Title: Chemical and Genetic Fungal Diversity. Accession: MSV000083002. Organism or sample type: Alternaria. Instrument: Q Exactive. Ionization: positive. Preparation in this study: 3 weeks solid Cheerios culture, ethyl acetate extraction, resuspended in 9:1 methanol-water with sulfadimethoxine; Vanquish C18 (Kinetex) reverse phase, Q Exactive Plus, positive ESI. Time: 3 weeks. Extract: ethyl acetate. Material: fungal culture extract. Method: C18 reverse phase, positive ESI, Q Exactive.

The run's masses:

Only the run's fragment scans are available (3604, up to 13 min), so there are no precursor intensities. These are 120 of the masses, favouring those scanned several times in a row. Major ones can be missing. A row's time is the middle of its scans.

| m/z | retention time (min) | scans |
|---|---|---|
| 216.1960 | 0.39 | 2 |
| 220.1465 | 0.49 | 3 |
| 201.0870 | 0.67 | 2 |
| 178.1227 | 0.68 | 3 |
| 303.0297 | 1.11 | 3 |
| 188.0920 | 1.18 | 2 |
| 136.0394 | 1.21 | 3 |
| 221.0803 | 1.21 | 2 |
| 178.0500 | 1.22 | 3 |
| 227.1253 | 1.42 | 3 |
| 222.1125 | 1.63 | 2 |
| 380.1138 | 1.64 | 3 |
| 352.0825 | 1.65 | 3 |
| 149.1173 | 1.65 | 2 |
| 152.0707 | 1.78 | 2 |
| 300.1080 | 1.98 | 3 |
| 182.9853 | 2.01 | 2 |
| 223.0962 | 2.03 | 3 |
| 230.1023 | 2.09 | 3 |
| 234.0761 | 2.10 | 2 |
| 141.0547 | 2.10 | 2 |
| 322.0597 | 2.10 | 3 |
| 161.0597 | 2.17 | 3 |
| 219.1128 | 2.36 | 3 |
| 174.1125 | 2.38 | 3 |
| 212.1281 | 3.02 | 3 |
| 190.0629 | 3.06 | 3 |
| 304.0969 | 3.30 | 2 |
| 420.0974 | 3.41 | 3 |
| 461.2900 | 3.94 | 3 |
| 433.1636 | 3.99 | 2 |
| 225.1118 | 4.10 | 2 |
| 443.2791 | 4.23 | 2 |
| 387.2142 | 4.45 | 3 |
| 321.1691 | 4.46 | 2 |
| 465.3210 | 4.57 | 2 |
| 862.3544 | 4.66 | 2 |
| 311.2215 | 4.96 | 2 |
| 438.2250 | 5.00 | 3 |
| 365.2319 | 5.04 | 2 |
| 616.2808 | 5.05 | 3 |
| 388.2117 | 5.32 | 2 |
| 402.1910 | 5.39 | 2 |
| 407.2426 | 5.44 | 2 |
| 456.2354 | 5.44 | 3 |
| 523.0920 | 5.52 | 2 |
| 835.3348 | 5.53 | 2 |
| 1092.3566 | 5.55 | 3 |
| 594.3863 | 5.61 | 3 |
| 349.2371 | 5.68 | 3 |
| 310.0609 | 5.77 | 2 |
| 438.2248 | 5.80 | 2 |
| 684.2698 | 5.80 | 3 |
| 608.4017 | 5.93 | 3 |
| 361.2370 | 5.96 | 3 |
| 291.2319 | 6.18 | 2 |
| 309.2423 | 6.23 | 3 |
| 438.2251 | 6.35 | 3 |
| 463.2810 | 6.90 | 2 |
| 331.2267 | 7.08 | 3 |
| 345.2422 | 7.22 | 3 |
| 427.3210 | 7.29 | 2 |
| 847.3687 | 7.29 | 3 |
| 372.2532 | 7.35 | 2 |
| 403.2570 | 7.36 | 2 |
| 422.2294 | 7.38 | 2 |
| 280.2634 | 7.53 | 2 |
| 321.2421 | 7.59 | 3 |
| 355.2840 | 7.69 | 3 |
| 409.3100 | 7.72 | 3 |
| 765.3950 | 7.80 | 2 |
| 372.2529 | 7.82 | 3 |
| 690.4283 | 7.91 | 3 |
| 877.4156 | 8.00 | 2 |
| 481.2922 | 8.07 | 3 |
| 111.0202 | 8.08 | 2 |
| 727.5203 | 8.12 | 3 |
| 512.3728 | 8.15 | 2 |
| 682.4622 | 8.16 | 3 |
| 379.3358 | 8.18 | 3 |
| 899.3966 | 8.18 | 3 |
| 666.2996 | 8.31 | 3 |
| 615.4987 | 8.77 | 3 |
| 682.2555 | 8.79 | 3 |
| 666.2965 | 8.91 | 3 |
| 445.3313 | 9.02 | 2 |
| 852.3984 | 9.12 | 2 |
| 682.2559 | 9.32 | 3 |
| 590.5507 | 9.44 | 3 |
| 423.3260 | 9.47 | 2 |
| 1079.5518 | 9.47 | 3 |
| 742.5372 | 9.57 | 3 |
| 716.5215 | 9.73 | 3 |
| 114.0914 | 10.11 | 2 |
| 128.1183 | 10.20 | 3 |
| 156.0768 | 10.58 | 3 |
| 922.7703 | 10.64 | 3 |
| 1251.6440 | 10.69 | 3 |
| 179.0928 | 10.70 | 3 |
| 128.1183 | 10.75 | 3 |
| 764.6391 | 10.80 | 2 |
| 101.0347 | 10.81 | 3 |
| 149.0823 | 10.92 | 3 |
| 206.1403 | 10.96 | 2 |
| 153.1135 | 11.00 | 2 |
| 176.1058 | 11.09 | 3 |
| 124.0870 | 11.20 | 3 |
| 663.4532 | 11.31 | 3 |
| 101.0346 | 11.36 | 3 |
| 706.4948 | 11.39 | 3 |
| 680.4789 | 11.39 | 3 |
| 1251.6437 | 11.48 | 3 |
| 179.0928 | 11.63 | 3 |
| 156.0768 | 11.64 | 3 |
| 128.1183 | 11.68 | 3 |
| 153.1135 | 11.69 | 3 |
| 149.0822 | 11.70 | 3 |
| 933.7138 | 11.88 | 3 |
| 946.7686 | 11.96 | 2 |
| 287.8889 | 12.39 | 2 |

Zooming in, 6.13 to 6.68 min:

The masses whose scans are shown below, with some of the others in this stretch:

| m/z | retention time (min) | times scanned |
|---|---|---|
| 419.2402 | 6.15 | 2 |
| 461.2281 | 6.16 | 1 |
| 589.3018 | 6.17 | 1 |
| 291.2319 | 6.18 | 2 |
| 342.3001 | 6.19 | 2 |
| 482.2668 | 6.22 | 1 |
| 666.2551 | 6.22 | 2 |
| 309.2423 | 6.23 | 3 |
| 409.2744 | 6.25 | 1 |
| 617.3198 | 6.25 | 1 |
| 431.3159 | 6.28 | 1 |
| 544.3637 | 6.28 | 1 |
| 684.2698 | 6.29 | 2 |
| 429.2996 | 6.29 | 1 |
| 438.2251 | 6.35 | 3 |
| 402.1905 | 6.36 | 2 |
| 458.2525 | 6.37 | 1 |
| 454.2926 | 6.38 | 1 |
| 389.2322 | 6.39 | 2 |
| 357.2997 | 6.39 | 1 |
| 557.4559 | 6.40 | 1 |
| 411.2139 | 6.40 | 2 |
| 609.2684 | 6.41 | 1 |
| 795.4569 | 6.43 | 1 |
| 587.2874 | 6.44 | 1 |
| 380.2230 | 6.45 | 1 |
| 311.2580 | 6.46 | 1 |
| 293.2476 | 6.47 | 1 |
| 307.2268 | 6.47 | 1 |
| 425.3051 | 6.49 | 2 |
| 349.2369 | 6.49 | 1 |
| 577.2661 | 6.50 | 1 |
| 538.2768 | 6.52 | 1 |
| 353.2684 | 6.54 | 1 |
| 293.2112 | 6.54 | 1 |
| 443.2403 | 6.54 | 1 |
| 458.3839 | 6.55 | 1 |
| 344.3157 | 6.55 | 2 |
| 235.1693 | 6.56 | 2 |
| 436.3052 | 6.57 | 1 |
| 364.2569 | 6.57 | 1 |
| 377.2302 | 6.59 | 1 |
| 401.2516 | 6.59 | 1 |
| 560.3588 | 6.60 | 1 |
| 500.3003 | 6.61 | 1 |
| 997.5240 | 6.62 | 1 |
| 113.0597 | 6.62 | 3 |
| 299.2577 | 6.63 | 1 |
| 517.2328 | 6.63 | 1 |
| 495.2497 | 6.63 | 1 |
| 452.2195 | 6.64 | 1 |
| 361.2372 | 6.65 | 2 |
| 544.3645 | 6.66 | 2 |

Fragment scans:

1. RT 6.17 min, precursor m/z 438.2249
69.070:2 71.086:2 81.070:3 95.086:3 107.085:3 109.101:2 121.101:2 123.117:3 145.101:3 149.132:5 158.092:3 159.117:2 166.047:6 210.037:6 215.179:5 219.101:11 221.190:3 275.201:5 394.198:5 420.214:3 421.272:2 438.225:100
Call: C24H33NNaO5+; most likely C24H33NO5 as [M+Na]+. No structure assigned. (p = 0.94).
Annotated peaks: 69.070 = C5H9+ | 71.086 = C5H11+ | 81.070 = C6H9+ | 95.086 = C7H11+ | 107.085 = C8H11+ | 109.101 = C8H13+ | 121.101 = C9H13+ | 123.117 = C9H15+ | 145.101 = C11H13+ | 149.132 = C11H17+ | 159.117 = C12H15+ | 166.047 = C6H9NNaO3+ | 210.037 = C7H9NNaO5+ | 215.179 = C16H23+ | 219.101 = C13H15O3+ | 221.190 = C15H25O+ | 275.201 = C18H27O2+ | 394.198 = C22H29NNaO4+ loss of C2H4O | 420.214 = C24H31NNaO4+ loss of H2O | 438.225 = C24H33NNaO5+ precursor

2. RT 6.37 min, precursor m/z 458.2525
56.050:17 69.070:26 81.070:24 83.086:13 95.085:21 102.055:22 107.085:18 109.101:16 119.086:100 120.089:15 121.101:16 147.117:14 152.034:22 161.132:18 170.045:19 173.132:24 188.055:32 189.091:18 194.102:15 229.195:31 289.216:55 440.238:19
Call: Ion formula probably C26H36NO6+. A better scan would help confirm this. (p = 0.85).
Annotated peaks: 56.050 = C3H6N+ | 69.070 = C5H9+ | 81.070 = C6H9+ | 83.086 = C6H11+ | 95.085 = C7H11+ | 102.055 = C4H8NO2+ | 107.085 = C8H11+ | 109.101 = C8H13+ | 119.086 = C9H11+ | 121.101 = C9H13+ | 147.117 = C11H15+ | 152.034 = C7H6NO3+ | 161.132 = C12H17+ | 170.045 = C7H8NO4+ | 173.132 = C13H17+ | 188.055 = C7H10NO5+ | 189.091 = C12H13O2+ | 194.102 = C7H16NO5+ | 229.195 = C17H25+ | 289.216 = C19H29O2+

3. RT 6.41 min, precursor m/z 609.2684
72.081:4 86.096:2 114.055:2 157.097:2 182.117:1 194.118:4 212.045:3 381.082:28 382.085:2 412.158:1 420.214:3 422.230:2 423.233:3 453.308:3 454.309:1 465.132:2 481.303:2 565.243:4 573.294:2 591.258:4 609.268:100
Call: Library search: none. No confident formula. Mass differences fit H2O to 591.258. Low-mass fragments fit 157.097 C7H13N2O2+, 114.055 C5H8NO2+, 86.096 C5H12N+, 72.081 C4H10N+.

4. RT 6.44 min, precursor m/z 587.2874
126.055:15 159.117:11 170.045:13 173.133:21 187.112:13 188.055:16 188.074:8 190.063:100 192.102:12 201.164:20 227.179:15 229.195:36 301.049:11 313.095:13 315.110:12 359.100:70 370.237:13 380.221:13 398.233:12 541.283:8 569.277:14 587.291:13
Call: Ion formula probably C33H39N4O6+. The call may need more than this one scan. (p = 0.63).
Annotated peaks: 126.055 = C6H8NO2+ | 159.117 = C12H15+ | 170.045 = C7H8NO4+ | 173.133 = C13H17+ | 187.112 = C13H15O+ | 188.055 = C7H10NO5+ | 190.063 = C11H10O3+• | 192.102 = C11H14NO2+ | 201.164 = C15H21+ | 227.179 = C17H23+ | 229.195 = C17H25+ | 313.095 = C17H15NO5+• | 315.110 = C17H17NO5+• | 370.237 = C23H32NO3+ | 398.233 = C24H32NO4+ | 569.277 = C33H37N4O5+ loss of H2O | 587.291 = C33H39N4O6+ precursor

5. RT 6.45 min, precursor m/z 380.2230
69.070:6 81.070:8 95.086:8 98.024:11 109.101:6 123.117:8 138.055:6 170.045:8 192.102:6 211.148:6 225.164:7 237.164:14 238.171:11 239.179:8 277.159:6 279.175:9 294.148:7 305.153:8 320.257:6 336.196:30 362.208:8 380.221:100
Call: Ion formula probably C24H30NO3+. A better scan would help confirm this. (p = 0.86).
Annotated peaks: 69.070 = C5H9+ | 81.070 = C6H9+ | 95.086 = C7H11+ | 98.024 = C4H4NO2+ | 109.101 = C8H13+ | 123.117 = C9H15+ | 138.055 = C7H8NO2+ | 192.102 = C11H14NO2+ | 211.148 = C16H19+ | 225.164 = C17H21+ | 237.164 = C18H21+ | 238.171 = C18H22+• | 239.179 = C18H23+ | 277.159 = C20H21O+ | 279.175 = C20H23O+ | 294.148 = C19H20NO2+ loss of C5H10O | 305.153 = C21H21O2+ loss of C3H9NO | 336.196 = C22H26NO2+ loss of C2H4O | 380.221 = C24H30NO3+ precursor

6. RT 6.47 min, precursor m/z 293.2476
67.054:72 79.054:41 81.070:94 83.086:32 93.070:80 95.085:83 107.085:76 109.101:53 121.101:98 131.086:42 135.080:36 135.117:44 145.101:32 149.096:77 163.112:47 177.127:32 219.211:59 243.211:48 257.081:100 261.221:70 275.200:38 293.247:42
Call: Ion formula C19H33O2+; adduct and structure open. (p = 1.00). Likely class: Fatty Acyls.
Annotated peaks: 67.054 = C5H7+ | 79.054 = C6H7+ | 81.070 = C6H9+ | 83.086 = C6H11+ | 93.070 = C7H9+ | 95.085 = C7H11+ | 107.085 = C8H11+ | 109.101 = C8H13+ | 121.101 = C9H13+ | 131.086 = C10H11+ | 135.080 = C9H11O+ | 135.117 = C10H15+ | 145.101 = C11H13+ | 149.096 = C10H13O+ | 163.112 = C11H15O+ | 177.127 = C12H17O+ | 219.211 = C16H27+ loss of C3H6O2 | 243.211 = C18H27+ | 261.221 = C18H29O+ loss of CH4O | 293.247 = C19H33O2+ precursor

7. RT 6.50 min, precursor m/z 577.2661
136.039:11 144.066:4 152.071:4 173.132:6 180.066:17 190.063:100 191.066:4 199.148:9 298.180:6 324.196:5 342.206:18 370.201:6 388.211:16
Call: Ion formula probably C31H37N4O7+. (p = 0.59).
Annotated peaks: 136.039 = C7H6NO2+ | 144.066 = C6H10NO3+ | 152.071 = C8H10NO2+ | 173.132 = C13H17+ | 180.066 = C9H10NO3+ | 190.063 = C11H10O3+• | 199.148 = C15H19+ | 298.180 = C19H24NO2+ | 324.196 = C21H26NO2+ | 342.206 = C21H28NO3+ | 370.201 = C22H28NO4+ | 388.211 = C22H30NO5+

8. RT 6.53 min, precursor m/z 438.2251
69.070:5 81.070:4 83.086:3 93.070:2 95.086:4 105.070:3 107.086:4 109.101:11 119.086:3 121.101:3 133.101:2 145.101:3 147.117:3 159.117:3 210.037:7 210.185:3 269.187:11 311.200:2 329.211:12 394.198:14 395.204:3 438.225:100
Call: Ion formula probably C24H33NNaO5+. (p = 0.57).
Annotated peaks: 69.070 = C5H9+ | 81.070 = C6H9+ | 83.086 = C6H11+ | 93.070 = C7H9+ | 95.086 = C7H11+ | 105.070 = C8H9+ | 107.086 = C8H11+ | 109.101 = C8H13+ | 119.086 = C9H11+ | 121.101 = C9H13+ | 133.101 = C10H13+ | 145.101 = C11H13+ | 147.117 = C11H15+ | 159.117 = C12H15+ | 210.037 = C7H9NNaO5+ | 210.185 = C13H24NO+ | 269.187 = C17H26NaO+ | 311.200 = C21H27O2+ | 329.211 = C21H29O3+ | 394.198 = C22H29NNaO4+ loss of C2H4O | 438.225 = C24H33NNaO5+ precursor

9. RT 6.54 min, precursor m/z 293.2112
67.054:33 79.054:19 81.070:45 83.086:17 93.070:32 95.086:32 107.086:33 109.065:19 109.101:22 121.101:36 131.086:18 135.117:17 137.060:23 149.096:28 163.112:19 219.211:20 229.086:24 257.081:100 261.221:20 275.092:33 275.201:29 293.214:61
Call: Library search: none. No confident formula. Mass differences fit H2O to 275.201, C2H2O3 to 219.211. Low-mass fragments fit 163.112 C11H15O+, 149.096 C10H13O+, 135.117 C10H15+, 131.086 C10H11+, 121.101 C9H13+, 109.101 C8H13+, 109.065 C7H9O+, 107.086 C8H11+, 95.086 C7H11+, 93.070 C7H9+, 83.086 C6H11+, 81.070 C6H9+, 79.054 C6H7+, 67.054 C5H7+.

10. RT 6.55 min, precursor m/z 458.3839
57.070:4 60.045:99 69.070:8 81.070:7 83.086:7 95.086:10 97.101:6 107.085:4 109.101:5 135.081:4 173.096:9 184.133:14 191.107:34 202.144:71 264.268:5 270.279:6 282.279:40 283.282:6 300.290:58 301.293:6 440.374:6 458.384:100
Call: Tentatively the lipid Cer 26:0;O5 (C26H53NO6, [M+H-H2O]+). (p = 0.56).
Annotated peaks: 57.070 = C4H9+ | 60.045 = C2H6NO+ | 69.070 = C5H9+ | 81.070 = C6H9+ | 83.086 = C6H11+ | 95.086 = C7H11+ | 97.101 = C7H13+ | 107.085 = C8H11+ | 109.101 = C8H13+ | 135.081 = C9H11O+ | 173.096 = C12H13O+ | 184.133 = C10H18NO2+ | 191.107 = C12H15O2+ | 202.144 = C10H20NO3+ | 264.268 = C18H34N+ | 270.279 = C17H36NO+ | 282.279 = C18H36NO+ | 300.290 = C18H38NO2+ | 440.374 = C26H50NO4+ loss of H2O | 458.384 = C26H52NO5+ precursor

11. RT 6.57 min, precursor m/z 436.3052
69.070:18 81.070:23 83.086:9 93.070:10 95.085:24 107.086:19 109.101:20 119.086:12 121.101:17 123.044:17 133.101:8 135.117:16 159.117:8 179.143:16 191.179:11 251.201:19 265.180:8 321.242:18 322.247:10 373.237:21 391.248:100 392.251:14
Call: C25H42NO5+; most likely C25H38O5 as [M+NH4]+. No structure assigned. (p = 0.76).
Annotated peaks: 69.070 = C5H9+ | 81.070 = C6H9+ | 83.086 = C6H11+ | 93.070 = C7H9+ | 95.085 = C7H11+ | 107.086 = C8H11+ | 109.101 = C8H13+ | 119.086 = C9H11+ | 121.101 = C9H13+ | 123.044 = C7H7O2+ | 133.101 = C10H13+ | 135.117 = C10H15+ | 159.117 = C12H15+ | 179.143 = C12H19O+ | 191.179 = C14H23+ | 251.201 = C16H27O2+ | 265.180 = C16H25O3+ | 321.242 = C20H33O3+ | 373.237 = C23H33O4+ | 391.248 = C23H35O5+ loss of C2H7N

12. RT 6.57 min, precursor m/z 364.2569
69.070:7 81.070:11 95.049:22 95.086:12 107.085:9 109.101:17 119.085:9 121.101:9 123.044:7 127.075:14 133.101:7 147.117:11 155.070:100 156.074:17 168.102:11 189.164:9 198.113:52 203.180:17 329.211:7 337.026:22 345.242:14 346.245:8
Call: Ion formula probably C22H35O4+. What was isolated is the M+1 isotope of that ion. (p = 0.54)

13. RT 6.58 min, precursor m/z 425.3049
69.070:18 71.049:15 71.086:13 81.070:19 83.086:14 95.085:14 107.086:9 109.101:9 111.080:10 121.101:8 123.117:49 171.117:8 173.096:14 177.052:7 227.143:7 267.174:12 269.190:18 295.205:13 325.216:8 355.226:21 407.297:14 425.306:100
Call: Ion formula C28H41O3+; adduct and structure open. (p = 0.96). Likely class: Steroids and steroid derivatives. A better scan would help confirm this.
Annotated peaks: 69.070 = C5H9+ | 71.049 = C4H7O+ | 71.086 = C5H11+ | 81.070 = C6H9+ | 83.086 = C6H11+ | 95.085 = C7H11+ | 107.086 = C8H11+ | 109.101 = C8H13+ | 111.080 = C7H11O+ | 121.101 = C9H13+ | 123.117 = C9H15+ | 171.117 = C13H15+ | 173.096 = C12H13O+ | 227.143 = C16H19O+ | 267.174 = C19H23O+ | 269.190 = C19H25O+ | 295.205 = C21H27O+ | 325.216 = C22H29O2+ | 355.226 = C23H31O3+ loss of C5H10 | 425.306 = C28H41O3+ precursor

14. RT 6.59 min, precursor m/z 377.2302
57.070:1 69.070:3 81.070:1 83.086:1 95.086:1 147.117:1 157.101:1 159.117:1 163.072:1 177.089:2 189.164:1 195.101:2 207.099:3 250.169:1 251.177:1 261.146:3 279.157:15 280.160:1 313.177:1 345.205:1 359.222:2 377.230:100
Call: C20H34NaO5+; most likely C20H34O5 as [M+Na]+. No structure assigned. (p = 0.87).
Possible structures for C20H34O5 [M+Na]+ (probability): CCC1OC(=O)C(C)=CC(C)C(O)C(C)CCC(=O)C(C)C(O)C1C: 0.07 | CCC1OC(=O)C(C)C(O)C(C)C(O)C(C)CCC(=O)C(C)=CC1C: 0.06 | other: 0.87
Annotated peaks: 57.070 = C4H9+ | 69.070 = C5H9+ | 81.070 = C6H9+ | 83.086 = C6H11+ | 95.086 = C7H11+ | 147.117 = C11H15+ | 157.101 = C12H13+ | 159.117 = C12H15+ | 163.072 = C8H12NaO2+ | 177.089 = C9H14NaO2+ | 189.164 = C14H21+ | 195.101 = C11H15O3+ | 207.099 = C10H16NaO3+ | 261.146 = C14H22NaO3+ | 279.157 = C14H24NaO4+ loss of C6H10O | 345.205 = C19H30NaO4+ loss of CH4O | 377.230 = C20H34NaO5+ precursor

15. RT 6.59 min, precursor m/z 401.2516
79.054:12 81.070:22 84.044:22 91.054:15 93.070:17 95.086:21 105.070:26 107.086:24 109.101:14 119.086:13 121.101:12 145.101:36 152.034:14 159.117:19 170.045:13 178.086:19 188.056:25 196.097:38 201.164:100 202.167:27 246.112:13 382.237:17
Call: Ion formula C24H34NO4+; adduct and structure open. What was isolated is the M+1 isotope of that ion. (p = 0.92)

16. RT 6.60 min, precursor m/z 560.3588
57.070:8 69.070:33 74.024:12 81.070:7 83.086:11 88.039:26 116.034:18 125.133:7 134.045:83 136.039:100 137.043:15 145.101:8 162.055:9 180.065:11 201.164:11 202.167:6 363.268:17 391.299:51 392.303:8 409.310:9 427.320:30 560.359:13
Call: C32H50NO7+; most likely C32H49NO7 as [M+H]+. No structure assigned. (p = 0.77).
Annotated peaks: 57.070 = C4H9+ | 69.070 = C5H9+ | 74.024 = C2H4NO2+ | 81.070 = C6H9+ | 83.086 = C6H11+ | 88.039 = C3H6NO2+ | 116.034 = C4H6NO3+ | 125.133 = C9H17+ | 134.045 = C4H8NO4+ | 136.039 = C7H6NO2+ | 145.101 = C11H13+ | 162.055 = C9H8NO2+ | 180.065 = C9H10NO3+ | 201.164 = C15H21+ | 363.268 = C26H35O+ | 391.299 = C28H39O+ | 409.310 = C28H41O2+ | 427.320 = C28H43O3+ | 560.359 = C32H50NO7+ precursor

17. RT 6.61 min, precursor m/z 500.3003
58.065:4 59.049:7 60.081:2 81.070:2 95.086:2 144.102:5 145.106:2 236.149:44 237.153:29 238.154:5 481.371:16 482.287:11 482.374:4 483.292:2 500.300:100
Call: Ion formula C29H42NO6+; adduct and structure open. This ion alone may not settle the call.

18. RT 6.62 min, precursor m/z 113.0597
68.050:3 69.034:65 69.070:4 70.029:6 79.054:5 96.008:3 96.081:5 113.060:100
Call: [M+H-H2O]+ of C6H10O3; best candidate, uncertain: (Hydroxyethyl)methacrylate, C=C(C)C(=O)OCCO. (p = 0.67).
Possible structures for C6H10O3 [M+H-H2O]+ (probability): (Hydroxyethyl)methacrylate, C=C(C)C(=O)OCCO: 0.67 | other: 0.33
Annotated peaks: 69.034 = C4H5O+ loss of C2H4O | 69.070 = C5H9+ loss of CO2 | 113.060 = C6H9O2+ precursor

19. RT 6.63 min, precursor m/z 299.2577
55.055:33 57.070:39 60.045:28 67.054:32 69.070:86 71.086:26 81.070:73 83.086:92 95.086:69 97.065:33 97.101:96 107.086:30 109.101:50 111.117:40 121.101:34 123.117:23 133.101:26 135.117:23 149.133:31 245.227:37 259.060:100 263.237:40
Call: Ion formula C18H35O3+; adduct and structure open. (p = 1.00).
Annotated peaks: 55.055 = C4H7+ | 57.070 = C4H9+ | 67.054 = C5H7+ | 69.070 = C5H9+ | 71.086 = C5H11+ | 81.070 = C6H9+ | 83.086 = C6H11+ | 95.086 = C7H11+ | 97.065 = C6H9O+ | 97.101 = C7H13+ | 107.086 = C8H11+ | 109.101 = C8H13+ | 111.117 = C8H15+ | 121.101 = C9H13+ | 123.117 = C9H15+ | 133.101 = C10H13+ | 135.117 = C10H15+ | 149.133 = C11H17+ | 245.227 = C18H29+ loss of 3 H2O | 263.237 = C18H31O+ loss of 2 H2O

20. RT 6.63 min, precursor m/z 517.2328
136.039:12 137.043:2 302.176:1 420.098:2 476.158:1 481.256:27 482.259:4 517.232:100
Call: C27H39ClNaO6+; most likely C27H39ClO6 as [M+Na]+. No structure assigned. A better scan would help confirm this. (p = 0.81).
Annotated peaks: 481.256 = C27H38NaO6+ loss of HCl | 517.232 = C27H39ClNaO6+ precursor

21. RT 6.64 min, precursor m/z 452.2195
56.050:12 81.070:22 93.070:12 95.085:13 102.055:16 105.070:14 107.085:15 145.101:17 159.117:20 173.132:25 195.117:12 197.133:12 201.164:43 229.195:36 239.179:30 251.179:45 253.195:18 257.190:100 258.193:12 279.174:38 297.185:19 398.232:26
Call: C24H35ClNO5+; most likely C24H34ClNO5 as [M+H]+. No structure assigned. This ion alone may not settle the call. (p = 0.78).
Annotated peaks: 56.050 = C3H6N+ | 81.070 = C6H9+ | 93.070 = C7H9+ | 95.085 = C7H11+ | 102.055 = C4H8NO2+ | 105.070 = C8H9+ | 107.085 = C8H11+ | 145.101 = C11H13+ | 159.117 = C12H15+ | 173.132 = C13H17+ | 195.117 = C15H15+ | 197.133 = C15H17+ | 201.164 = C15H21+ | 229.195 = C17H25+ | 239.179 = C18H23+ | 251.179 = C19H23+ | 253.195 = C19H25+ | 257.190 = C18H25O+ | 279.174 = C17H26ClN+• | 297.185 = C20H25O2+ | 398.232 = C24H32NO4+

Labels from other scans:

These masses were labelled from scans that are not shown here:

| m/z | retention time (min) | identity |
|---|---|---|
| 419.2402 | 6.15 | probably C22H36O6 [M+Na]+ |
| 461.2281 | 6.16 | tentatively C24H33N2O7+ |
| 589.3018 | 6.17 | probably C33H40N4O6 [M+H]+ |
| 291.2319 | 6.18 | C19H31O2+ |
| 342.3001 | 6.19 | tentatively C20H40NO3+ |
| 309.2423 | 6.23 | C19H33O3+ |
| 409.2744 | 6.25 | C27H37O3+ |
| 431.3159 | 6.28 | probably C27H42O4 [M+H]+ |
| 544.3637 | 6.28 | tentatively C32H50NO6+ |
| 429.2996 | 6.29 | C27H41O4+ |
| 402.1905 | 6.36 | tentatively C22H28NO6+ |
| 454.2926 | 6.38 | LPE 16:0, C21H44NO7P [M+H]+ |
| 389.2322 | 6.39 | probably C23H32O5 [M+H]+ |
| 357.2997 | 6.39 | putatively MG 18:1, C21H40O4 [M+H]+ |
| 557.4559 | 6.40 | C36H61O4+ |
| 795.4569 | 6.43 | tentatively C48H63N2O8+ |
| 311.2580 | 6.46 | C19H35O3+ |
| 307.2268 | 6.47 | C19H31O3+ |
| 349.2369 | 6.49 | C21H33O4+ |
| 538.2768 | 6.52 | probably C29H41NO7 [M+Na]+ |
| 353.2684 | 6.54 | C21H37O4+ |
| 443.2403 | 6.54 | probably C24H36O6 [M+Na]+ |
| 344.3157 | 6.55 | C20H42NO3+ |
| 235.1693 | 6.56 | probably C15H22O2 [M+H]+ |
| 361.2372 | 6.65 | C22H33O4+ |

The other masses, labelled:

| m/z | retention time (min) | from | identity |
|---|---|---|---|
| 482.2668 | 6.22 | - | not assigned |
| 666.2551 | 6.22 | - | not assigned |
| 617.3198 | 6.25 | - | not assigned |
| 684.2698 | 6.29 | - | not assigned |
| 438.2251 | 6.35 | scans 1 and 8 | probably C24H33NO5 [M+Na]+ |
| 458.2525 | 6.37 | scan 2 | tentatively C26H36NO6+ |
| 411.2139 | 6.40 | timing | probably [M+Na]+ of the molecule that gives 389.2322 (C23H32O5) |
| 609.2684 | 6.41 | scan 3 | not assigned |
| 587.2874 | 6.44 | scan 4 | tentatively C33H39N4O6+ |
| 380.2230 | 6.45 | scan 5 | tentatively C24H30NO3+ |
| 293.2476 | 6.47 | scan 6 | C19H33O2+ |
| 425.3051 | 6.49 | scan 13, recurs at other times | probably C28H41O3+ (perhaps background, or a peak's tail) |
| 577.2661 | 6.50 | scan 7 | tentatively C31H37N4O7+ |
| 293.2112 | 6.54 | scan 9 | not assigned |
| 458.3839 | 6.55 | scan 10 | tentatively Cer 26:0;O5, C26H53NO6 [M+H-H2O]+ |
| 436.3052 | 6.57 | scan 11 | probably C25H38O5 [M+NH4]+ |
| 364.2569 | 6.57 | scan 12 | perhaps an isotope peak of C22H35O4+ |
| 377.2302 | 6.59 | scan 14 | probably C20H34O5 [M+Na]+ |
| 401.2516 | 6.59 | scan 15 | perhaps an isotope peak of C24H34NO4+ |
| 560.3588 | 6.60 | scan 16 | probably C32H49NO7 [M+H]+ |
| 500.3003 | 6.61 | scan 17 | probably C29H42NO6+ |
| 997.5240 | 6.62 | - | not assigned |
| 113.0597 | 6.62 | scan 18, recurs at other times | tentatively (Hydroxyethyl)methacrylate, C6H10O3 [M+H-H2O]+, usually a lab contaminant (perhaps background, or a peak's tail) |
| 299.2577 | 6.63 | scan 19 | C18H35O3+ |
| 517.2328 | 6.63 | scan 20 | probably C27H39ClO6 [M+Na]+ |
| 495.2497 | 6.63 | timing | probably [M+H]+ of the molecule that gives 517.2328 (C27H39ClO6) |
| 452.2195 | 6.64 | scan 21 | probably C24H34ClNO5 [M+H]+ |
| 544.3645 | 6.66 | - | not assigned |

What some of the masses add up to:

- At 6.39 min, 2 masses probably come from one molecule, C23H32O5: 389.2322 [M+H]+ and 411.2139 [M+Na]+.
- At 6.63 min, 2 masses probably come from one molecule, C27H39ClO6: 517.2328 [M+Na]+ and 495.2497 [M+H]+.